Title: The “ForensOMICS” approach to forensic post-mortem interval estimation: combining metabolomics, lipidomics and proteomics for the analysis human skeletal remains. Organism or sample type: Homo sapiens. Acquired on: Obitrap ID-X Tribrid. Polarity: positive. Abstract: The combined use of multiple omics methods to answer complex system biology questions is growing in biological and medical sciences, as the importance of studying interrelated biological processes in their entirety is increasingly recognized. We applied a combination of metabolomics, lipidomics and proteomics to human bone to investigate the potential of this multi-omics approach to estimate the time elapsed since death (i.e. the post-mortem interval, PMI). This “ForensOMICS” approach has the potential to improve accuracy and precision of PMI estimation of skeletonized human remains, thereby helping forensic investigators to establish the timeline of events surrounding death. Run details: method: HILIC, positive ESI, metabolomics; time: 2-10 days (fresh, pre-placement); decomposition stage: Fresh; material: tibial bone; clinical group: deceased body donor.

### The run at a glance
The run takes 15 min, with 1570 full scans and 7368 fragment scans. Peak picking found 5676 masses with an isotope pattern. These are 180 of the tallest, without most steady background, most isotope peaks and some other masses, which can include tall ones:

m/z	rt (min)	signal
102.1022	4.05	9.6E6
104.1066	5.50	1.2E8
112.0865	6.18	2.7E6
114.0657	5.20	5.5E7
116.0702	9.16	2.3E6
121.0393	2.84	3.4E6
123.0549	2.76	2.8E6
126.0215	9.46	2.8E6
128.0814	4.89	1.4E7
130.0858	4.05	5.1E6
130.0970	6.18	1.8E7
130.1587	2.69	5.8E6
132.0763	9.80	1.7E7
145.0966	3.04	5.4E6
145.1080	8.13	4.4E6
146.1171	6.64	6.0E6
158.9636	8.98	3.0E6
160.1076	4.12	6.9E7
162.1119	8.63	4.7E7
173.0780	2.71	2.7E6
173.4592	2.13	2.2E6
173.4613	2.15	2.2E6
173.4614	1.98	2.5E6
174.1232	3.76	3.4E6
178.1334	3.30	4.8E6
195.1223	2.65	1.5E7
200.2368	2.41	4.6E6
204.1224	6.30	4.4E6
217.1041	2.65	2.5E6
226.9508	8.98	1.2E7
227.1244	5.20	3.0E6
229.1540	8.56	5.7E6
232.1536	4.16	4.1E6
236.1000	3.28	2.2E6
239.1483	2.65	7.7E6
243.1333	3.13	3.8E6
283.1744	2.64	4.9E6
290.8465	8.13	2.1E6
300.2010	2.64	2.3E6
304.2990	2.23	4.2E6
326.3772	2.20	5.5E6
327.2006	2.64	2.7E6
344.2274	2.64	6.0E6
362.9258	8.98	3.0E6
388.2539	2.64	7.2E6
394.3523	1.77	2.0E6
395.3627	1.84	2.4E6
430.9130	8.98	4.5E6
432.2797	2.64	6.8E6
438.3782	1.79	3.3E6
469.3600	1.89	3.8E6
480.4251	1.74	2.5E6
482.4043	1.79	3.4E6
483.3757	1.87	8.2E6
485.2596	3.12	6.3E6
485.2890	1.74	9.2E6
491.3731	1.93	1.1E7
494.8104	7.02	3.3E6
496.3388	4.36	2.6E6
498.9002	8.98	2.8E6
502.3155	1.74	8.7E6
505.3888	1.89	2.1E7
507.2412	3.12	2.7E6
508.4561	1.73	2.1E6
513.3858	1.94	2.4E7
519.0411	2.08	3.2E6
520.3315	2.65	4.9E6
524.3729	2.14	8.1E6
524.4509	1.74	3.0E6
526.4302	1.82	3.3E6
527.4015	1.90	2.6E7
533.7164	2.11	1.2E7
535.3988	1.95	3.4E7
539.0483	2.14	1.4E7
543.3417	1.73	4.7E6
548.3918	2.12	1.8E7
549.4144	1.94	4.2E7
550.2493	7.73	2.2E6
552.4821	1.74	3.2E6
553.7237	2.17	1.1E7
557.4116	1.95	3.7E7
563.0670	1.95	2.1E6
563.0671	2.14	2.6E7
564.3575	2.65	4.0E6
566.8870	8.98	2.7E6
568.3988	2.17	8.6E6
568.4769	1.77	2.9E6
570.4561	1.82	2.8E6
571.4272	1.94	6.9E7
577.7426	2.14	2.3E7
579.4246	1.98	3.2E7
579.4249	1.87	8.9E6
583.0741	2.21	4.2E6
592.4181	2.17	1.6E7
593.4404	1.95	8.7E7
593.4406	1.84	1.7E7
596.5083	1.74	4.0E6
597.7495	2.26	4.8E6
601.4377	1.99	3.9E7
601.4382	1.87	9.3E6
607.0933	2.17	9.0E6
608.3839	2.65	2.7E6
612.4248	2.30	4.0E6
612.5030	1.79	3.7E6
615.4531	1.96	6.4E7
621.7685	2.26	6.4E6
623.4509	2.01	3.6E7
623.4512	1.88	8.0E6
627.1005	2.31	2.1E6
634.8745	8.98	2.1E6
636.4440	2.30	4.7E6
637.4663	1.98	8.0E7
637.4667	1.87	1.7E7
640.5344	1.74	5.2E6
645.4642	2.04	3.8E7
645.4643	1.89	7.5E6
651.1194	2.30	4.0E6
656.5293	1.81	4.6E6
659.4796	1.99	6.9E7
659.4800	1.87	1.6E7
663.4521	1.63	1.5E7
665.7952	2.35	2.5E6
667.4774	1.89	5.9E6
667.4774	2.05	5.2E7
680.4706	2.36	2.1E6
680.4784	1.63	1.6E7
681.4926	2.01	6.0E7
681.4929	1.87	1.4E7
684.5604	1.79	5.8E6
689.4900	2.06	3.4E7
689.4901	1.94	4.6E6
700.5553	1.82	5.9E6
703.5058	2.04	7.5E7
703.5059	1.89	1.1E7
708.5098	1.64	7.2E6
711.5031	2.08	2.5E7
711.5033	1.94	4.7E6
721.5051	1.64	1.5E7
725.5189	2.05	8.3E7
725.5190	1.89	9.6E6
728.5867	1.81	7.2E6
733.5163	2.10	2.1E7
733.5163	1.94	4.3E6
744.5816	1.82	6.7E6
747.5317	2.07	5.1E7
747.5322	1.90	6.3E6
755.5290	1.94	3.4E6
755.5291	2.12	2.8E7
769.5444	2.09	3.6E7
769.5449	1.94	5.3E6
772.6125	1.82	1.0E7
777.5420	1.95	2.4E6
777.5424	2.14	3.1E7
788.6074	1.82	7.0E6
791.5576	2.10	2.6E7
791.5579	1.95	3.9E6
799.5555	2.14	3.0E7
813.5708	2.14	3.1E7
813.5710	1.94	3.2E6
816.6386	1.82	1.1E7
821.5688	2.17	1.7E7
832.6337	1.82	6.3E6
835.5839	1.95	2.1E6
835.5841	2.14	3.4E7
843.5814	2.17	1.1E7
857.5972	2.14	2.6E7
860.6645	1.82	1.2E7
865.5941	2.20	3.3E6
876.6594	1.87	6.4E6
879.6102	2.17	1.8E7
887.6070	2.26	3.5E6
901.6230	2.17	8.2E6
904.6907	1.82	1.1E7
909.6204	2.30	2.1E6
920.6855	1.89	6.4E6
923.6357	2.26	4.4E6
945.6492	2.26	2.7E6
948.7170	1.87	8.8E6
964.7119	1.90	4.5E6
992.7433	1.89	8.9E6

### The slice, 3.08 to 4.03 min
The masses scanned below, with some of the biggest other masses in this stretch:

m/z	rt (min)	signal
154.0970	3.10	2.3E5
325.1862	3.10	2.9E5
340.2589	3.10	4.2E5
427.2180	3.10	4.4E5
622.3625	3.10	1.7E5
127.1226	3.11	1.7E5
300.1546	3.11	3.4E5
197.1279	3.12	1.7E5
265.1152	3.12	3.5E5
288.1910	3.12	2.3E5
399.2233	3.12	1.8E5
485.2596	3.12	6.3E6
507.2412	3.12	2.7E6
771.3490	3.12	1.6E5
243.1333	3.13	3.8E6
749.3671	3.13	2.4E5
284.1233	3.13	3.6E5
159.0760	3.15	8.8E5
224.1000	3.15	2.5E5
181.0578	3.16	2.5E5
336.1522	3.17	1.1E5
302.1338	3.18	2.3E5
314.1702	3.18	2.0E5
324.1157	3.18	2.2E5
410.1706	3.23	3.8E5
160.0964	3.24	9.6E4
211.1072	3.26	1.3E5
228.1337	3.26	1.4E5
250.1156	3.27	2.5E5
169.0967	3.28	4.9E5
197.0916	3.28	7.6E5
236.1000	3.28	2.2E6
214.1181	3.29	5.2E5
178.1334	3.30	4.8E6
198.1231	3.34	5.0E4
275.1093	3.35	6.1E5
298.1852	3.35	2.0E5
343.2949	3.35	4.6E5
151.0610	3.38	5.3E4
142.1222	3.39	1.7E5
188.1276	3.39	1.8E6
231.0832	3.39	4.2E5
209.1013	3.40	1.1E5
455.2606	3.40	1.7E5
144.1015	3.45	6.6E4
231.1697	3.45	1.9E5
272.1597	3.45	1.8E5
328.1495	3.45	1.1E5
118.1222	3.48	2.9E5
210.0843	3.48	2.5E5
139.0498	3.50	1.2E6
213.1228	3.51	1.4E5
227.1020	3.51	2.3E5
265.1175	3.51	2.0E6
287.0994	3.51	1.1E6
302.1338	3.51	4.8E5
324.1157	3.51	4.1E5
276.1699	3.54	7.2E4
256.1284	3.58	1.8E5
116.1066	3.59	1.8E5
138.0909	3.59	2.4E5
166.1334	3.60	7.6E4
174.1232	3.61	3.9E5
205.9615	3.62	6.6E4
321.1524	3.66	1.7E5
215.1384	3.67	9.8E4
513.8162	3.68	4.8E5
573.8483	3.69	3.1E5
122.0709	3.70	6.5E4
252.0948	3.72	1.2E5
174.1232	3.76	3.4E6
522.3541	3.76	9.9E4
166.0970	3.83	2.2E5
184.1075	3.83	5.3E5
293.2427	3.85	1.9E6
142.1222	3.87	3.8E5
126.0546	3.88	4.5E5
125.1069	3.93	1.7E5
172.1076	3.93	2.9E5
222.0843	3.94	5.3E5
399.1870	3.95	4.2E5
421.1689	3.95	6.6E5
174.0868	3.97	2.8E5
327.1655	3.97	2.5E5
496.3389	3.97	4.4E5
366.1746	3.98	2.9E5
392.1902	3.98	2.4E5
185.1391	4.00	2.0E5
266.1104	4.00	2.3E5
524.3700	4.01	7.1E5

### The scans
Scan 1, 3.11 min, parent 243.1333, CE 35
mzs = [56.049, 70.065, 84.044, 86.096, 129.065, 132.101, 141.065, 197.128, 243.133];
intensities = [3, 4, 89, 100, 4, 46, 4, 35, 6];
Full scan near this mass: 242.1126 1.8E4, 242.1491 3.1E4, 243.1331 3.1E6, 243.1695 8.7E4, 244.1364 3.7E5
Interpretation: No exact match. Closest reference: Pyroglutamylvaline, CC(C)C(NC(=O)C1CCC(=O)N1)C(=O)O ([M+H]+ 229.1183), shifted by +14.0157 (+CH2). That gives C11H18N2O4 ([M+H]+). Reads as one more CH2 (methylated form or homolog). The formula is firmer than the structure.
Annotated peaks: 243.133: precursor; 197.128: C10H17N2O2+ (loss of CH2O2); 132.101: C6H14NO2+ (loss of C5H5NO2); 129.065: C5H9N2O2+ (loss of C6H10O2); 86.096: C5H12N+ (loss of C6H7NO4); 84.044: C4H6NO+ (loss of C7H13NO3); 70.065: C4H8N+ (loss of C7H11NO4); 56.049: C3H6N+ (loss of C8H13NO4)

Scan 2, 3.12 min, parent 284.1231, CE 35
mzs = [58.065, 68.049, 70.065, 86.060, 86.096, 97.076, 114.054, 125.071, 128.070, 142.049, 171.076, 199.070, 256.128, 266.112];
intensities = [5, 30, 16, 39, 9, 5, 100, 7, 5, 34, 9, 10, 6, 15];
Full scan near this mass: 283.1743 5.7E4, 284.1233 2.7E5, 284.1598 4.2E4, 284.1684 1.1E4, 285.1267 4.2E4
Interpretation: Likely formula C12H17N3O5 ([M+H]+, ion C12H18N3O5+). (p = 0.86). Likely class: Carboxylic acids and derivatives.
Ranked candidates for C12H17N3O5 [M+H]+: O=CN1CC(O)CC1C(=O)NCC(=O)N1CCCC1=O (in silico) (8%); O=C1NCC(=O)N2CC(O)CC2C(=O)N2CC(O)CC12 (in silico) (3%); none of these (89%)
Annotated peaks: 266.112: C12H16N3O4+ (loss of H2O); 256.128: C11H18N3O4+ (loss of CO); 199.070: C8H11N2O4+ (loss of C4H7NO); 171.076: C7H11N2O3+ (loss of C5H7NO2); 142.049: C6H8NO3+ (loss of C6H10N2O2); 128.070: C6H10NO2+ (loss of C6H8N2O3); 125.071: C6H9N2O+ (loss of C6H9NO4); 114.054: C5H8NO2+ (loss of C7H10N2O3); 97.076: C5H9N2+ (loss of C7H9NO5); 86.096: C5H12N+ (loss of C7H6N2O5); 86.060: C4H8NO+ (loss of C8H10N2O4); 70.065: C4H8N+; 68.049: C4H6N+; 58.065: C3H8N+

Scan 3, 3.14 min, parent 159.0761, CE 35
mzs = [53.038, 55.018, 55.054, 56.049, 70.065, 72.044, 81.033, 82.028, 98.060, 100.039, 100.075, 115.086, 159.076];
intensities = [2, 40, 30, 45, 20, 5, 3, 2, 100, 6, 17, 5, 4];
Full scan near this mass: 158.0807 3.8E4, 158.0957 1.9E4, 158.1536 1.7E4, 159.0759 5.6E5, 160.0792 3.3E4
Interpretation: Ion formula C6H11N2O3+; adduct and structure open. (p = 0.99).
Ranked candidates for C6H10N2O3 [M+H]+: (5-oxopyrrolidin-2-yl)methylcarbamic acid, O=C(O)NCC1CCC(=O)N1 (8%); 3-(2-oxo-1,3-oxazolidin-5-yl)propanamide, NC(=O)CCC1CNC(=O)O1 (5%); (6-oxopiperidin-3-yl)carbamic acid, O=C(O)NC1CCC(=O)NC1 (3%); none of these (84%)
Annotated peaks: 159.076: precursor; 115.086: C5H11N2O+ (loss of CO2); 100.075: C5H10NO+ (loss of CHNO2); 100.039: C4H6NO2+ (loss of C2H5NO); 98.060: C5H8NO+ (loss of CH3NO2); 72.044: C3H6NO+ (loss of C3H5NO2); 70.065: C4H8N+ (loss of C2H3NO3); 56.049: C3H6N+ (loss of C3H5NO3); 55.054: C4H7+ (loss of C2H4N2O3); 55.018: C3H3O+ (loss of C3H8N2O2)

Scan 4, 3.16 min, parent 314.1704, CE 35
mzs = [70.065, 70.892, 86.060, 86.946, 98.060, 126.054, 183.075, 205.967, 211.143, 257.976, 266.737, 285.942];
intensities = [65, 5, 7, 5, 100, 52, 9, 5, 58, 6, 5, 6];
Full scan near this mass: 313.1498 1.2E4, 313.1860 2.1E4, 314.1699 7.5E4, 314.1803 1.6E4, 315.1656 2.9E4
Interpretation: Likely formula C14H23N3O5 ([M+H]+, ion C14H24N3O5+). (p = 0.98).
Ranked candidates for C14H23N3O5 [M+H]+: CC(C)CC(NC(=O)C1CCCN1C=O)C(=O)NCC(=O)O (in silico) (8%); CCC(C)C(NC(=O)C1CCCN1C=O)C(=O)NCC(=O)O (in silico) (8%); none of these (84%)
Annotated peaks: 211.143: C11H19N2O2+ (loss of C3H5NO3); 183.075: C8H11N2O3+ (loss of C6H13NO2); 126.054: C6H8NO2+ (loss of C8H16N2O3); 98.060: C5H8NO+; 86.060: C4H8NO+; 70.065: C4H8N+

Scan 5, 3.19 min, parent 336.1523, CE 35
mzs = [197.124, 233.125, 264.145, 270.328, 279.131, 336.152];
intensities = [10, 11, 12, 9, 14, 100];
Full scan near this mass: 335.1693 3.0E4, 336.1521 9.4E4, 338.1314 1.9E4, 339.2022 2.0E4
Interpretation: Comes out with scan 4, and together they fit one molecule, C14H23N3O5, as [M+H]+ there and [M+Na]+ here. The ion is then C14H23N3NaO5+.
Annotated peaks: 336.152: precursor; 279.131: C12H20N2NaO4+ (loss of C2H3NO); 264.145: C14H20N2O3+•; 233.125: C11H18N2NaO2+ (loss of C3H5NO3); 197.124: C8H18N2NaO2+ (loss of C6H5NO3)

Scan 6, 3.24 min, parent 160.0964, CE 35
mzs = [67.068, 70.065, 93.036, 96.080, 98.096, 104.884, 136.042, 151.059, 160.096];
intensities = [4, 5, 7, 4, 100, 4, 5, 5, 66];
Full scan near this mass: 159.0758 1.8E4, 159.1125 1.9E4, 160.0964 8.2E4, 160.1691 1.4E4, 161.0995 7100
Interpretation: Ion formula C7H14NO3+; adduct and structure open. (p = 0.91).
Annotated peaks: 160.096: precursor; 98.096: C6H12N+ (loss of CH2O3); 96.080: C6H10N+ (loss of CH2O2 + H2O); 70.065: C4H8N+ (loss of C3H6O3)

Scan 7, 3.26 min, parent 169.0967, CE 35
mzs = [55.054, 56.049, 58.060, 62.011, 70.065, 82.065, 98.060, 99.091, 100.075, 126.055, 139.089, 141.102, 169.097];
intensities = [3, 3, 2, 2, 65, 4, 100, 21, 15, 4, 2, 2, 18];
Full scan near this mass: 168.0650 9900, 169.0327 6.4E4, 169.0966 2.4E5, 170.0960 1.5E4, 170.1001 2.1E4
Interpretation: Ion formula C8H13N2O2+; adduct and structure open. (p = 1.00).
Annotated peaks: 169.097: precursor; 100.075: C5H10NO+ (loss of C3H3NO); 99.091: C5H11N2+ (loss of C3H2O2); 98.060: C5H8NO+ (loss of C3H5NO); 82.065: C5H8N+ (loss of C3H5NO2); 70.065: C4H8N+ (loss of C4H5NO2)

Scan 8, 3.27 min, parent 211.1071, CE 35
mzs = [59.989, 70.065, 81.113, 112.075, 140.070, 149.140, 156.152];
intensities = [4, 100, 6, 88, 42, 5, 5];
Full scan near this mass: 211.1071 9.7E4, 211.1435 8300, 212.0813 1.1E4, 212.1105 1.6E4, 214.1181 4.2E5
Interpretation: Ion formula C10H15N2O3+; adduct and structure open. (p = 0.99). Likely class: Carboxylic acids and derivatives.
Ranked candidates for C10H16N2O4 [M+H-H2O]+: CC(=O)N1CCCC1C(=O)NC(C)C(=O)O (in silico) (15%); none of these (85%)
Annotated peaks: 140.070: C7H10NO2+ (loss of C3H5NO); 112.075: C6H10NO+ (loss of C4H5NO2); 70.065: C4H8N+ (loss of C6H7NO3)

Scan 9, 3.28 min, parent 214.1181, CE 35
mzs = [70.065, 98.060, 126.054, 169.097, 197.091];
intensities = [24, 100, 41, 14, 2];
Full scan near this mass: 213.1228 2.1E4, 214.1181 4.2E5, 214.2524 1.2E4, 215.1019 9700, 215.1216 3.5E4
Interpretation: Likely formula C9H15N3O3 ([M+H]+, ion C9H16N3O3+). (p = 0.91). Likely class: Carboxylic acids and derivatives.
Ranked candidates for C9H15N3O3 [M+H]+: CC(NC(=O)C1CCCN1C=O)C(N)=O (in silico) (13%); 2-[[2-(2-oxopyrrolidin-1-yl)acetyl]amino]propanamide, CC(NC(=O)CN1CCCC1=O)C(N)=O (8%); none of these (79%)
Annotated peaks: 169.097: C8H13N2O2+ (loss of CH3NO); 126.054: C6H8NO2+ (loss of C3H8N2O); 98.060: C5H8NO+ (loss of C4H8N2O2); 70.065: C4H8N+ (loss of C5H8N2O3)

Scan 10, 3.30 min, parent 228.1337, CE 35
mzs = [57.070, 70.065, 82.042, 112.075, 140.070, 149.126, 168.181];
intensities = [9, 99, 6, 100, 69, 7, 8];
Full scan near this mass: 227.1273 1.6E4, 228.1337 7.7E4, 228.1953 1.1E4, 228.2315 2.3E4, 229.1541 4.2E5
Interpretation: Likely formula C10H17N3O3 ([M+H]+, ion C10H18N3O3+). (p = 0.98). Likely class: Carboxylic acids and derivatives.
Ranked candidates for C10H17N3O3 [M+H]+: CC(=O)N1CCCC1C(=O)NC(C)C(N)=O (in silico) (16%); none of these (84%)
Annotated peaks: 140.070: C7H10NO2+ (loss of C3H8N2O); 112.075: C6H10NO+ (loss of C4H8N2O2); 70.065: C4H8N+ (loss of C6H10N2O3); 57.070: C4H9+ (loss of C6H9N3O3)

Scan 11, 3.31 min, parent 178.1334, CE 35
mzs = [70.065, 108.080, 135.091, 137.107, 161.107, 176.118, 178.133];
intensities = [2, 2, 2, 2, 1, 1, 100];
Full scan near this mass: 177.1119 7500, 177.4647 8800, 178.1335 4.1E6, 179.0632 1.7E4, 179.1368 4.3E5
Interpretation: Ion formula C10H16N3+; adduct and structure open. (p = 1.00).
Annotated peaks: 178.133: precursor; 161.107: C10H13N2+ (loss of NH3); 137.107: C8H13N2+ (loss of C2H3N); 135.091: C8H11N2+ (loss of C2H5N); 108.080: C7H10N+ (loss of C3H6N2); 70.065: C4H8N+ (loss of C6H8N2)

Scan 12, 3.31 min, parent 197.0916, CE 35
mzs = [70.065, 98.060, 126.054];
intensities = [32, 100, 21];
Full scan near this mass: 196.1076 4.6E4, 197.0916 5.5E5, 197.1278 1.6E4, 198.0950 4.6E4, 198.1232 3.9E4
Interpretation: Elutes with scan 9, and the two masses fit one molecule, C9H15N3O3, as [M+H]+ there and [M+H-NH3]+ here. So this ion is probably C9H13N2O3+.
Ranked candidates for C9H14N2O4 [M+H-H2O]+: 2-[[2-(2-oxopyrrolidin-1-yl)acetyl]amino]propanoic acid, CC(NC(=O)CN1CCCC1=O)C(=O)O (23%); none of these (77%)
Annotated peaks: 126.054: C6H8NO2+ (loss of C3H5NO); 98.060: C5H8NO+ (loss of C4H5NO2); 70.065: C4H8N+ (loss of C5H5NO3)

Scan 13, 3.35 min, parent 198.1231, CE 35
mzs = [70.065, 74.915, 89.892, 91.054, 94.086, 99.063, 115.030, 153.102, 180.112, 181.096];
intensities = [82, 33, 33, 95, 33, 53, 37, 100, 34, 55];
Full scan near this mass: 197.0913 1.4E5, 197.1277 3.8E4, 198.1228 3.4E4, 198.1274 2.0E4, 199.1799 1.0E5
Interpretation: Ion formula C9H16N3O2+; adduct and structure open. (p = 0.93).
Annotated peaks: 181.096: C9H13N2O2+ (loss of NH3); 180.112: C9H14N3O+ (loss of H2O); 153.102: C8H13N2O+ (loss of CH3NO); 91.054: C7H7+ (loss of C2H9N3O2); 70.065: C4H8N+ (loss of C5H8N2O2)

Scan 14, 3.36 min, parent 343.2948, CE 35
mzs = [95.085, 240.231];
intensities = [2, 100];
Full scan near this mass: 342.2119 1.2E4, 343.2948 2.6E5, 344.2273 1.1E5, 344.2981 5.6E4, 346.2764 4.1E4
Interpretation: Lauramidopropyl betaine, C19H39N2O3, [M]+, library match (level 2). SMILES CCCCCCCCCCCC(=O)NCCC[N+](C)(C)CC(=O)O The spectrum does not place double bonds or branches. Class: Carboxylic acids and derivatives.
Annotated peaks: 240.231: C15H30NO+ (loss of C4H9NO2); 95.085: C7H11+

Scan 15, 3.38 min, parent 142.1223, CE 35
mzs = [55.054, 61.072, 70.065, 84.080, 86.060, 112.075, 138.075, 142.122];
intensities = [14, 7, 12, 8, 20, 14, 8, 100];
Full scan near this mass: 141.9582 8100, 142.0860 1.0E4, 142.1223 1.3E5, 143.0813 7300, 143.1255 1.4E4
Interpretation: Ion formula C8H16NO+; adduct and structure open. (p = 1.00).
Annotated peaks: 142.122: precursor; 112.075: C6H10NO+ (loss of C2H6); 86.060: C4H8NO+ (loss of C4H8); 84.080: C5H10N+ (loss of C3H6O); 70.065: C4H8N+ (loss of C4H8O); 55.054: C4H7+ (loss of C4H9NO)

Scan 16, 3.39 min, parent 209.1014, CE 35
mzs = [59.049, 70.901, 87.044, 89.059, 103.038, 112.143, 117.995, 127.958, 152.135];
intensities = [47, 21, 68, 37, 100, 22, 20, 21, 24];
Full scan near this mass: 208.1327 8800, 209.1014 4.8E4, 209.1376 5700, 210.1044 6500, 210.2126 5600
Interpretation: Ion formula C8H17O6+; adduct and structure open. (p = 0.97).
Annotated peaks: 103.038: C4H7O3+ (loss of C4H10O3); 89.059: C4H9O2+ (loss of C4H8O4); 87.044: C4H7O2+ (loss of C4H10O4); 59.049: C3H7O+ (loss of C5H10O5)

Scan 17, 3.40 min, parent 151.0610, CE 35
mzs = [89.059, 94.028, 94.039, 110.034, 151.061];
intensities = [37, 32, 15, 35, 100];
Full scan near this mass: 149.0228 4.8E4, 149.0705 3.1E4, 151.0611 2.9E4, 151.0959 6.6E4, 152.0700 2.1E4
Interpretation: Ion formula C6H7N4O+; adduct and structure open. (p = 1.00) The spectrum may be mixed.
Annotated peaks: 151.061: precursor; 110.034: C4H4N3O+ (loss of C2H3N); 94.039: C4H4N3+ (loss of C2H3NO); 94.028: C5H4NO+ (loss of CH3N3)

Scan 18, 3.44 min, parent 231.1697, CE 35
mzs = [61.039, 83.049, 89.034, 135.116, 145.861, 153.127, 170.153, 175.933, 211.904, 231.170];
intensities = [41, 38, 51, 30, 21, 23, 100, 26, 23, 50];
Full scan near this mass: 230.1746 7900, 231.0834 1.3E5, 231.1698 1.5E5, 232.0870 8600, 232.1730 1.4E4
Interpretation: Ion formula C11H23N2O3+; adduct and structure open. (p = 0.98).
Annotated peaks: 231.170: precursor; 170.153: C10H20NO+ (loss of CH3NO2); 153.127: C10H17O+ (loss of CH6N2O2); 135.116: C10H15+; 89.034: C2H5N2O2+ (loss of C9H18O); 83.049: C5H7O+ (loss of C6H16N2O2)

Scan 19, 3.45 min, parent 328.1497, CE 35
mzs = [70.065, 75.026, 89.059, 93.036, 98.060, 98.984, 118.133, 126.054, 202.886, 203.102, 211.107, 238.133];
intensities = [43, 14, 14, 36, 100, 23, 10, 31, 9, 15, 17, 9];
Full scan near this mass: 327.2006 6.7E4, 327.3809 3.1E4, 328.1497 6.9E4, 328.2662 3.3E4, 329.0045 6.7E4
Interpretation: Likely formula C14H21N3O6 ([M+H]+, ion C14H22N3O6+). (p = 0.96).
Ranked candidates for C14H21N3O6 [M+H]+: CC(NC(=O)C1CC(O)CN1C(=O)C1CCCN1C=O)C(=O)O (in silico) (22%); none of these (78%)
Annotated peaks: 211.107: C10H15N2O3+ (loss of C4H7NO3); 203.102: C8H15N2O4+ (loss of C6H7NO2); 126.054: C6H8NO2+; 118.133: C5H16N3+; 98.060: C5H8NO+; 89.059: C4H9O2+; 70.065: C4H8N+

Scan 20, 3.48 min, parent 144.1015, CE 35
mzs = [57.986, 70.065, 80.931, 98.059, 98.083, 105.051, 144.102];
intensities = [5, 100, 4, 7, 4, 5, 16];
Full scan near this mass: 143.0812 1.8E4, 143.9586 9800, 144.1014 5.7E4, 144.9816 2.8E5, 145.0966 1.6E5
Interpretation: Ion formula C7H14NO2+; adduct and structure open. (p = 0.98).
Annotated peaks: 144.102: precursor; 98.059: C5H8NO+ (loss of C2H6O); 70.065: C4H8N+ (loss of C3H6O2)

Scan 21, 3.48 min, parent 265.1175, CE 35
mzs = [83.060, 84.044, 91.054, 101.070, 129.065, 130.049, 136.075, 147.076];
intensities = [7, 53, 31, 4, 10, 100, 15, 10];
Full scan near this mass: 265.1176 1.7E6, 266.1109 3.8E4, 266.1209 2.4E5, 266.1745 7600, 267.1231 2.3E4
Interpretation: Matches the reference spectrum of Phenylacetylglutamine. Formula C13H16N2O4, ion [M+H]+, structure N=C(O)CCC(N=C(O)Cc1ccccc1)C(=O)O. Belongs to Carboxylic acids and derivatives.
Annotated peaks: 147.076: C5H11N2O3+ (loss of C8H6O); 136.075: C8H10NO+ from *N=C(O)Cc1ccccc1; 130.049: C5H8NO3+ from *C(CCC(=N)O)C(=O)O; 129.065: C5H9N2O2+ (loss of C8H8O2); 101.070: C4H9N2O+ (loss of C9H8O3); 91.054: C7H7+ benzyl/tropylium; 84.044: C4H6NO+ (loss of C9H11NO3); 83.060: C4H7N2+ (loss of C9H10O4)

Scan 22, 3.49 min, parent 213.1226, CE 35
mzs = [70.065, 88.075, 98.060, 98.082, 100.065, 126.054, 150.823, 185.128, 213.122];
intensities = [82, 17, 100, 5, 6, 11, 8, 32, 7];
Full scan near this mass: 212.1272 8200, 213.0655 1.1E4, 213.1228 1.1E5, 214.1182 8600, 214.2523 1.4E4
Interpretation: Likely formula C10H16N2O3 ([M+H]+, ion C10H17N2O3+). (p = 0.97). Likely class: Carboxylic acids and derivatives.
Ranked candidates for C10H16N2O3 [M+H]+: 2-(morpholine-4-carbonyl)pyrrolidine-1-carbaldehyde, O=CN1CCCC1C(=O)N1CCOCC1 (31%); none of these (69%)
Annotated peaks: 213.122: precursor; 185.128: C9H17N2O2+ (loss of CO); 126.054: C6H8NO2+ (loss of C4H9NO); 98.060: C5H8NO+ (loss of C5H9NO2); 88.075: C4H10NO+ (loss of C6H7NO2); 70.065: C4H8N+ (loss of C6H9NO3)

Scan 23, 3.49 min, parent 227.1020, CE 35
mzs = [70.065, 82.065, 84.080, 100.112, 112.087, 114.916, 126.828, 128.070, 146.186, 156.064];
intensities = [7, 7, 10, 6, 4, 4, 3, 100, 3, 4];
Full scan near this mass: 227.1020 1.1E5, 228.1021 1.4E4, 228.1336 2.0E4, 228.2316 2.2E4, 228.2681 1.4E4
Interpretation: Likely formula C10H14N2O4 ([M+H]+, ion C10H15N2O4+). (p = 0.75). Likely class: Carboxylic acids and derivatives.
Annotated peaks: 156.064: C7H10NO3+ (loss of C3H5NO); 128.070: C6H10NO2+ (loss of C4H5NO2); 84.080: C5H10N+ (loss of C5H5NO4); 82.065: C5H8N+ (loss of C5H7NO4); 70.065: C4H8N+ (loss of C6H7NO4)

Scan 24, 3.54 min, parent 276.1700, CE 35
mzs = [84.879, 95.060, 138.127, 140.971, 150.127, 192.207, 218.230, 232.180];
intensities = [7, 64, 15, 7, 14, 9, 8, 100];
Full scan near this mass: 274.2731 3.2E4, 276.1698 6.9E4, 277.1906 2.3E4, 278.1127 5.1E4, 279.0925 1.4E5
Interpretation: Ion formula C15H22N3O2+; adduct and structure open. (p = 0.95).
Ranked candidates for C15H21N3O2 [M+H]+: CCCCCc1cccn1C(Cc1cnc[nH]1)C(=O)O (in silico) (12%); none of these (88%)
Annotated peaks: 232.180: C14H22N3+ (loss of CO2); 150.127: C10H16N+ (loss of C5H6N2O2); 138.127: C9H16N+ (loss of C6H6N2O2); 95.060: C5H7N2+ (loss of C10H15NO2)

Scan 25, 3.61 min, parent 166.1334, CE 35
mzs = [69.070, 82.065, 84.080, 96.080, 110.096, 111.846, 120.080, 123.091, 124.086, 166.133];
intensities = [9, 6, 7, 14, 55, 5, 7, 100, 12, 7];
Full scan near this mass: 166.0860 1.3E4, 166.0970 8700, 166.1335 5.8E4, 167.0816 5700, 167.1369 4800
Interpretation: Likely tetrydamine, CNc1c2c(nn1C)CCCC2 (C9H15N3, [M+H]+). (p = 0.79).
Ranked candidates for C9H15N3 [M+H]+: tetrydamine, CNc1c2c(nn1C)CCCC2 (79%); none of these (21%)
Annotated peaks: 166.133: precursor; 124.086: C6H10N3+ (loss of C3H6); 123.091: C7H11N2+ (loss of C2H5N); 120.080: C8H10N+ (loss of CH6N2); 110.096: C7H12N+ (loss of C2H4N2); 96.080: C6H10N+ (loss of C3H6N2); 84.080: C5H10N+ (loss of C4H6N2); 82.065: C5H8N+ (loss of C4H8N2); 69.070: C5H9+ (loss of C4H7N3)

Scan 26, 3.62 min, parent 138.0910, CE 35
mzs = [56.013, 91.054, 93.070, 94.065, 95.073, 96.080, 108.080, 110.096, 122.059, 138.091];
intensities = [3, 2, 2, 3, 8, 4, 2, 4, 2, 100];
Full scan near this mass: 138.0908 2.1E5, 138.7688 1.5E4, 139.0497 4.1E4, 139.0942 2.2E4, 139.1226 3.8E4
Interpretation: Ion formula C8H12NO+; adduct and structure open. (p = 0.99).
Ranked candidates for C8H11NO [M+H]+: 2-(2,5-dimethylpyrrol-1-yl)acetaldehyde, Cc1ccc(C)n1CC=O (6%); 2-(4-aminophenyl)ethanol, Nc1ccc(CCO)cc1 (4%); none of these (90%)
Annotated peaks: 138.091: precursor; 122.059: C7H8NO+ (loss of CH4); 110.096: C7H12N+ (loss of CO); 108.080: C7H10N+ (loss of CH2O); 96.080: C6H10N+ (loss of C2H2O); 94.065: C6H8N+ (loss of C2H4O); 93.070: C7H9+ (loss of CH3NO); 91.054: C7H7+ (loss of CH5NO); 56.013: C2H2NO+ (loss of C6H10)

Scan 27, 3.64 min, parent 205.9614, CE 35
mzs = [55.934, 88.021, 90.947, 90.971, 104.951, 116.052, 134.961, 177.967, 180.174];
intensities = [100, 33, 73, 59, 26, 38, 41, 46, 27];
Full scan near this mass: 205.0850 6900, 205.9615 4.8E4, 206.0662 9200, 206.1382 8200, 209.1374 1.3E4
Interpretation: Likely inorganic or metal-containing ion. (p = 0.80)

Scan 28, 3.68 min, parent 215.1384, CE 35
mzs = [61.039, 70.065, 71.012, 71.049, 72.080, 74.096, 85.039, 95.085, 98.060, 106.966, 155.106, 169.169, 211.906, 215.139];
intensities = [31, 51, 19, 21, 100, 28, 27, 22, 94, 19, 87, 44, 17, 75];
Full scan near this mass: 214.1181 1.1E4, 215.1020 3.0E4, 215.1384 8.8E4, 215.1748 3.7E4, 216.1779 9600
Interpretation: Likely formula C10H18N2O3 ([M+H]+, ion C10H19N2O3+). (p = 0.96).
Ranked candidates for C10H18N2O3 [M+H]+: Dethiobiotin, CC1NC(=O)NC1CCCCCC(=O)O (23%); none of these (77%)
Annotated peaks: 215.139: precursor; 155.106: C9H15O2+ (loss of CH4N2O); 98.060: C5H8NO+ (loss of C5H11NO2); 95.085: C7H11+ (loss of C3H8N2O3); 85.039: C3H5N2O+ (loss of C7H14O2); 74.096: C4H12N+ (loss of C6H7NO3); 72.080: C4H10N+ (loss of C6H9NO3); 71.049: C4H7O+ (loss of C6H12N2O2); 71.012: C3H3O2+ (loss of C7H16N2O); 70.065: C4H8N+ (loss of C6H11NO3)

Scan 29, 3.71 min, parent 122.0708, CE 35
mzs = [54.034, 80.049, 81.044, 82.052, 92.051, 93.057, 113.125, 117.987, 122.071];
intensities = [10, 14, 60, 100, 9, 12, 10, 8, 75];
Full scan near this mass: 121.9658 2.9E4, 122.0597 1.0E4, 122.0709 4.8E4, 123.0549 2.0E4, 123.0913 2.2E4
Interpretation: Ion formula C6H8N3+; adduct and structure open. (p = 1.00).
Annotated peaks: 122.071: precursor; 81.044: C4H5N2+ (loss of C2H3N); 80.049: C5H6N+ (loss of CH2N2); 54.034: C3H4N+ (loss of C3H4N2)

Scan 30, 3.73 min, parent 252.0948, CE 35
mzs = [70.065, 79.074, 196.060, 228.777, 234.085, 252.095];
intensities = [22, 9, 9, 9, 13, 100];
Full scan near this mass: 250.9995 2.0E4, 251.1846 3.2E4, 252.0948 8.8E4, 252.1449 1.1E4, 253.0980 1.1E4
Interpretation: Ion formula C9H15N3NaO4+; adduct and structure open. Another ion of the same compound would help confirm this. (p = 0.96).
Annotated peaks: 252.095: precursor; 234.085: C9H13N3NaO3+ (loss of H2O); 196.060: C9H10NO4+; 70.065: C4H8N+ (loss of C5H7N2NaO4)

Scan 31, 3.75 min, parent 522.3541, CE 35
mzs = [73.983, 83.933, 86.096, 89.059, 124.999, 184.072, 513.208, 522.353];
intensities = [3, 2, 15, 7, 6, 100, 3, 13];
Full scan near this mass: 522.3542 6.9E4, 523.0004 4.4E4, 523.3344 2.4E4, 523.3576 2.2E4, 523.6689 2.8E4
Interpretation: Ion formula C26H53NO7P+; adduct and structure open. (p = 1.00). Likely class: Glycerophospholipids.
Annotated peaks: 522.353: precursor; 184.072: C5H15NO4P+; 124.999: C2H6O4P+; 86.096: C5H12N+

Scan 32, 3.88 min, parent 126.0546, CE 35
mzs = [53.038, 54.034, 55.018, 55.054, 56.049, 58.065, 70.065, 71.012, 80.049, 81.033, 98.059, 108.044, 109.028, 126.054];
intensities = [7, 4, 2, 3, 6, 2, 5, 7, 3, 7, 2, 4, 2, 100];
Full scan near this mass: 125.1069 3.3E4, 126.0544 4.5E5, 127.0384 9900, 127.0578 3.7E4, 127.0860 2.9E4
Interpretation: Ion formula C6H8NO2+; adduct and structure open. (p = 1.00).
Annotated peaks: 126.054: precursor; 109.028: C6H5O2+ (loss of NH3); 108.044: C6H6NO+ (loss of H2O); 98.059: C5H8NO+ (loss of CO); 81.033: C5H5O+ (loss of CH3NO); 80.049: C5H6N+ (loss of CH2O2); 71.012: C3H3O2+ (loss of C3H5N); 70.065: C4H8N+ (loss of C2O2); 56.049: C3H6N+ (loss of C3H2O2); 55.054: C4H7+ (loss of C2HNO2); 55.018: C3H3O+ (loss of C3H5NO); 54.034: C3H4N+ (loss of C3H4O2); 53.038: C4H5+ (loss of C2H3NO2)

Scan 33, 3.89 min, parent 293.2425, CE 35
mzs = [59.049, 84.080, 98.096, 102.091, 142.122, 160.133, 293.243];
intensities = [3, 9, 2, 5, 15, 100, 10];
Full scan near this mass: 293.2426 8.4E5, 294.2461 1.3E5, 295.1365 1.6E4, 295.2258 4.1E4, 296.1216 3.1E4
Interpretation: [M+H]+ of Edetol (C14H32N2O4); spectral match. CC(O)CN(CCN(CC(C)O)CC(C)O)CC(C)O. (Organonitrogen compounds).
Annotated peaks: 293.243: precursor; 160.133: C8H18NO2+ from *CCN(CC(C)O)CC(C)O; 142.122: C8H16NO+; 102.091: C5H12NO+ (loss of C9H21NO3); 84.080: C5H10N+; 59.049: C3H7O+

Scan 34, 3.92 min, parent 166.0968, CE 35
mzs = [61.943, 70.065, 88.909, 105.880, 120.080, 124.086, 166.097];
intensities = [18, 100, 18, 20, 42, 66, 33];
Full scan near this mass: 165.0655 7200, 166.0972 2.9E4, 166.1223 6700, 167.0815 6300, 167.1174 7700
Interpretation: Ion formula C8H12N3O+; adduct and structure open. (p = 0.97).
Annotated peaks: 166.097: precursor; 124.086: C6H10N3+ (loss of C2H2O); 70.065: C4H8N+ (loss of C4H4N2O)

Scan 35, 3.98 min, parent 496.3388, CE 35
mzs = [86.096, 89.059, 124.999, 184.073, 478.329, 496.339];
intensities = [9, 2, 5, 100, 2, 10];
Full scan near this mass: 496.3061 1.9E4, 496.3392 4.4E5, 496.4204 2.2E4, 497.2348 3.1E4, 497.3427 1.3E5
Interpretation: Ion formula C24H51NO7P+; adduct and structure open. (p = 1.00). Likely class: Glycerophospholipids.
Annotated peaks: 496.339: precursor; 184.073: C5H15NO4P+; 124.999: C2H6O4P+; 86.096: C5H12N+

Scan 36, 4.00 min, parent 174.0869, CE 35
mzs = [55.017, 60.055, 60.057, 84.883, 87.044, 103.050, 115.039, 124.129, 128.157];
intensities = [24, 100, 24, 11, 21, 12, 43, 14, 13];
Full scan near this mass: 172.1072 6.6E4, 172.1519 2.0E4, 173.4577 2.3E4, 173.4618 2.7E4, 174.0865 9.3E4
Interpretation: Likely formula C6H11N3O3 ([M+H]+, ion C6H12N3O3+). (p = 0.95).
Annotated peaks: 115.039: C5H7O3+ (loss of CH5N3); 103.050: C3H7N2O2+ (loss of C3H5NO); 87.044: C4H7O2+ (loss of C2H5N3O); 55.017: C3H3O+ (loss of C3H9N3O2)

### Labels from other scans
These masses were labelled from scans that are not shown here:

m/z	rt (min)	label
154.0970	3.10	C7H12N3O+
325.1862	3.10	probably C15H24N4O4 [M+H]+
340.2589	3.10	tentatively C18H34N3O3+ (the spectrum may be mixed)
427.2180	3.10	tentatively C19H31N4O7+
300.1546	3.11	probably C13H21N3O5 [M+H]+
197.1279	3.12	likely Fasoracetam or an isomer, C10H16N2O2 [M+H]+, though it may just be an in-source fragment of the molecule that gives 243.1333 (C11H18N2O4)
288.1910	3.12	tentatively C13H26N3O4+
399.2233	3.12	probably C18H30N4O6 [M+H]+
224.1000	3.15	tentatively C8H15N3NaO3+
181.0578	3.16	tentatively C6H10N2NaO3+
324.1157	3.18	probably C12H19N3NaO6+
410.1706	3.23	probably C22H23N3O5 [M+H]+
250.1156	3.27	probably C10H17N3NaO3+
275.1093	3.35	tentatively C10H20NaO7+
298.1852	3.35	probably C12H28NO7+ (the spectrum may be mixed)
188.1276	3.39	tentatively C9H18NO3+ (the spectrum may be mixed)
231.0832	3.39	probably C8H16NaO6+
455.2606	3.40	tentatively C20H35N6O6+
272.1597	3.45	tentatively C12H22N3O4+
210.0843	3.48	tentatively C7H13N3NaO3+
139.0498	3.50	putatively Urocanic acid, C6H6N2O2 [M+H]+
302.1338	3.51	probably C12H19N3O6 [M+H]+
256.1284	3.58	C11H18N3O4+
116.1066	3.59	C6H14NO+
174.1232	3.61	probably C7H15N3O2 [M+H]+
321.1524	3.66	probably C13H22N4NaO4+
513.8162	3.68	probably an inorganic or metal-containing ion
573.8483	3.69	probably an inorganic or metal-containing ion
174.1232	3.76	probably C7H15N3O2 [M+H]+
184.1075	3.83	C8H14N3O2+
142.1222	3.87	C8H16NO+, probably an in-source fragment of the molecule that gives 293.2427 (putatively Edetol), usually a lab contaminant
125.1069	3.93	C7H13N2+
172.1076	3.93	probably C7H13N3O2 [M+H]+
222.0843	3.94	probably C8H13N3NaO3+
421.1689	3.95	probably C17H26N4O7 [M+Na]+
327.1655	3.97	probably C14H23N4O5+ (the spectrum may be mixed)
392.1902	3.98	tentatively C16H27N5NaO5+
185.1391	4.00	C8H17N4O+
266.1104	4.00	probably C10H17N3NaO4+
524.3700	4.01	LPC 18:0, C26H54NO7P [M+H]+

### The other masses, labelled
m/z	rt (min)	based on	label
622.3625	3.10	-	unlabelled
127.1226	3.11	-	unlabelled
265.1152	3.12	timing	probably [M+Na]+ of the molecule that gives 243.1333 (C11H18N2O4)
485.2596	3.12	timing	probably [2M+H]+ of the molecule that gives 243.1333 (C11H18N2O4)
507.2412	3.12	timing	probably [2M+Na]+ of the molecule that gives 243.1333 (C11H18N2O4)
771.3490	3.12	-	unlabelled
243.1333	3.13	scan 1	probably C11H18N2O4 [M+H]+
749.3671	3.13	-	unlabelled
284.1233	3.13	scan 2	probably C12H17N3O5 [M+H]+
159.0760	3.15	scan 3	C6H11N2O3+
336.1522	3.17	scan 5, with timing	probably [M+Na]+ of the molecule that gives 314.1702 (C14H23N3O5)
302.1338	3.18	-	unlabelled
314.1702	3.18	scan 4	probably C14H23N3O5 [M+H]+
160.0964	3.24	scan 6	C7H14NO3+
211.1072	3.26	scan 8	C10H15N2O3+
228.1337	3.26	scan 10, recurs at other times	probably C10H17N3O3 [M+H]+ (perhaps background, or a peak's tail)
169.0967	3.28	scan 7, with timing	C8H13N2O2+, probably an in-source fragment of the molecule that gives 214.1181 (C9H15N3O3)
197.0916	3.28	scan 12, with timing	probably [M+H-NH3]+ of the molecule that gives 214.1181 (C9H15N3O3)
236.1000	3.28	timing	probably [M+Na]+ of the molecule that gives 214.1181 (C9H15N3O3)
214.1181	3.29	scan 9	probably C9H15N3O3 [M+H]+
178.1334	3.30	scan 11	C10H16N3+
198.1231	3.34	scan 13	C9H16N3O2+
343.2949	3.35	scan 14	putatively Lauramidopropyl betaine or an isomer, C19H39N2O3 [M]+, usually a lab contaminant
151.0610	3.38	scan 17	C6H7N4O+ (the spectrum may be mixed)
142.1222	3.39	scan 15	C8H16NO+
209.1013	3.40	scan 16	C8H17O6+
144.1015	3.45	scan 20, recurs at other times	C7H14NO2+ (perhaps background, or a peak's tail)
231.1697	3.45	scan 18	C11H23N2O3+
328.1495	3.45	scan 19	probably C14H21N3O6 [M+H]+
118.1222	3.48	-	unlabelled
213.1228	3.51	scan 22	probably C10H16N2O3 [M+H]+
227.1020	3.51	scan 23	probably C10H14N2O4 [M+H]+
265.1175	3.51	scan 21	putatively Phenylacetylglutamine, C13H16N2O4 [M+H]+
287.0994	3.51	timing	probably [M+Na]+ of the molecule that gives 265.1175 (putatively Phenylacetylglutamine)
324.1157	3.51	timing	probably [M+Na]+ of the molecule that gives 302.1338 (C12H19N3O6)
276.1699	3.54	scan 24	C15H22N3O2+
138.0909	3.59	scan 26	C8H12NO+
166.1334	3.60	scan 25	likely tetrydamine, C9H15N3 [M+H]+
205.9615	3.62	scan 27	probably an inorganic or metal-containing ion
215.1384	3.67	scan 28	probably C10H18N2O3 [M+H]+
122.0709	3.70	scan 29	C6H8N3+
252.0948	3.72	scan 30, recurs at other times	probably C9H15N3NaO4+ (perhaps background, or a peak's tail)
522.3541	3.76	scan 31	C26H53NO7P+
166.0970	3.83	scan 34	C8H12N3O+
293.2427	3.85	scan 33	putatively Edetol, C14H32N2O4 [M+H]+, usually a lab contaminant
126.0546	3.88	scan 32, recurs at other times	C6H8NO2+ (perhaps background, or a peak's tail)
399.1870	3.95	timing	probably [M+H]+ of the molecule that gives 421.1689 (C17H26N4O7)
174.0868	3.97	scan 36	probably C6H11N3O3 [M+H]+
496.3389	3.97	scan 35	C24H51NO7P+
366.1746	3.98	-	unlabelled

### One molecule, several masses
- At 3.13 min, 4 masses probably come from one molecule, C11H18N2O4: 243.1333 [M+H]+, 265.1152 [M+Na]+, 485.2596 [2M+H]+ and 507.2412 [2M+Na]+.
- At 3.18 min, 2 masses probably come from one molecule, C14H23N3O5: 314.1702 [M+H]+ and 336.1522 [M+Na]+.
- At 3.29 min, 4 masses probably come from one molecule, C9H15N3O3: 214.1181 [M+H]+, 236.1000 [M+Na]+, 197.0916 [M+H-NH3]+ and 169.0967 fragment.
- At 3.51 min, 2 masses probably come from one molecule, putatively Phenylacetylglutamine (C13H16N2O4): 265.1175 [M+H]+ and 287.0994 [M+Na]+.
- At 3.51 min, 2 masses probably come from one molecule, C12H19N3O6: 302.1338 [M+H]+ and 324.1157 [M+Na]+.
- At 3.85 min, 2 masses probably come from one molecule, putatively Edetol (C14H32N2O4), usually a lab contaminant: 293.2427 [M+H]+ and 142.1222 fragment.
- At 3.95 min, 2 masses probably come from one molecule, C17H26N4O7: 421.1689 [M+Na]+ and 399.1870 [M+H]+.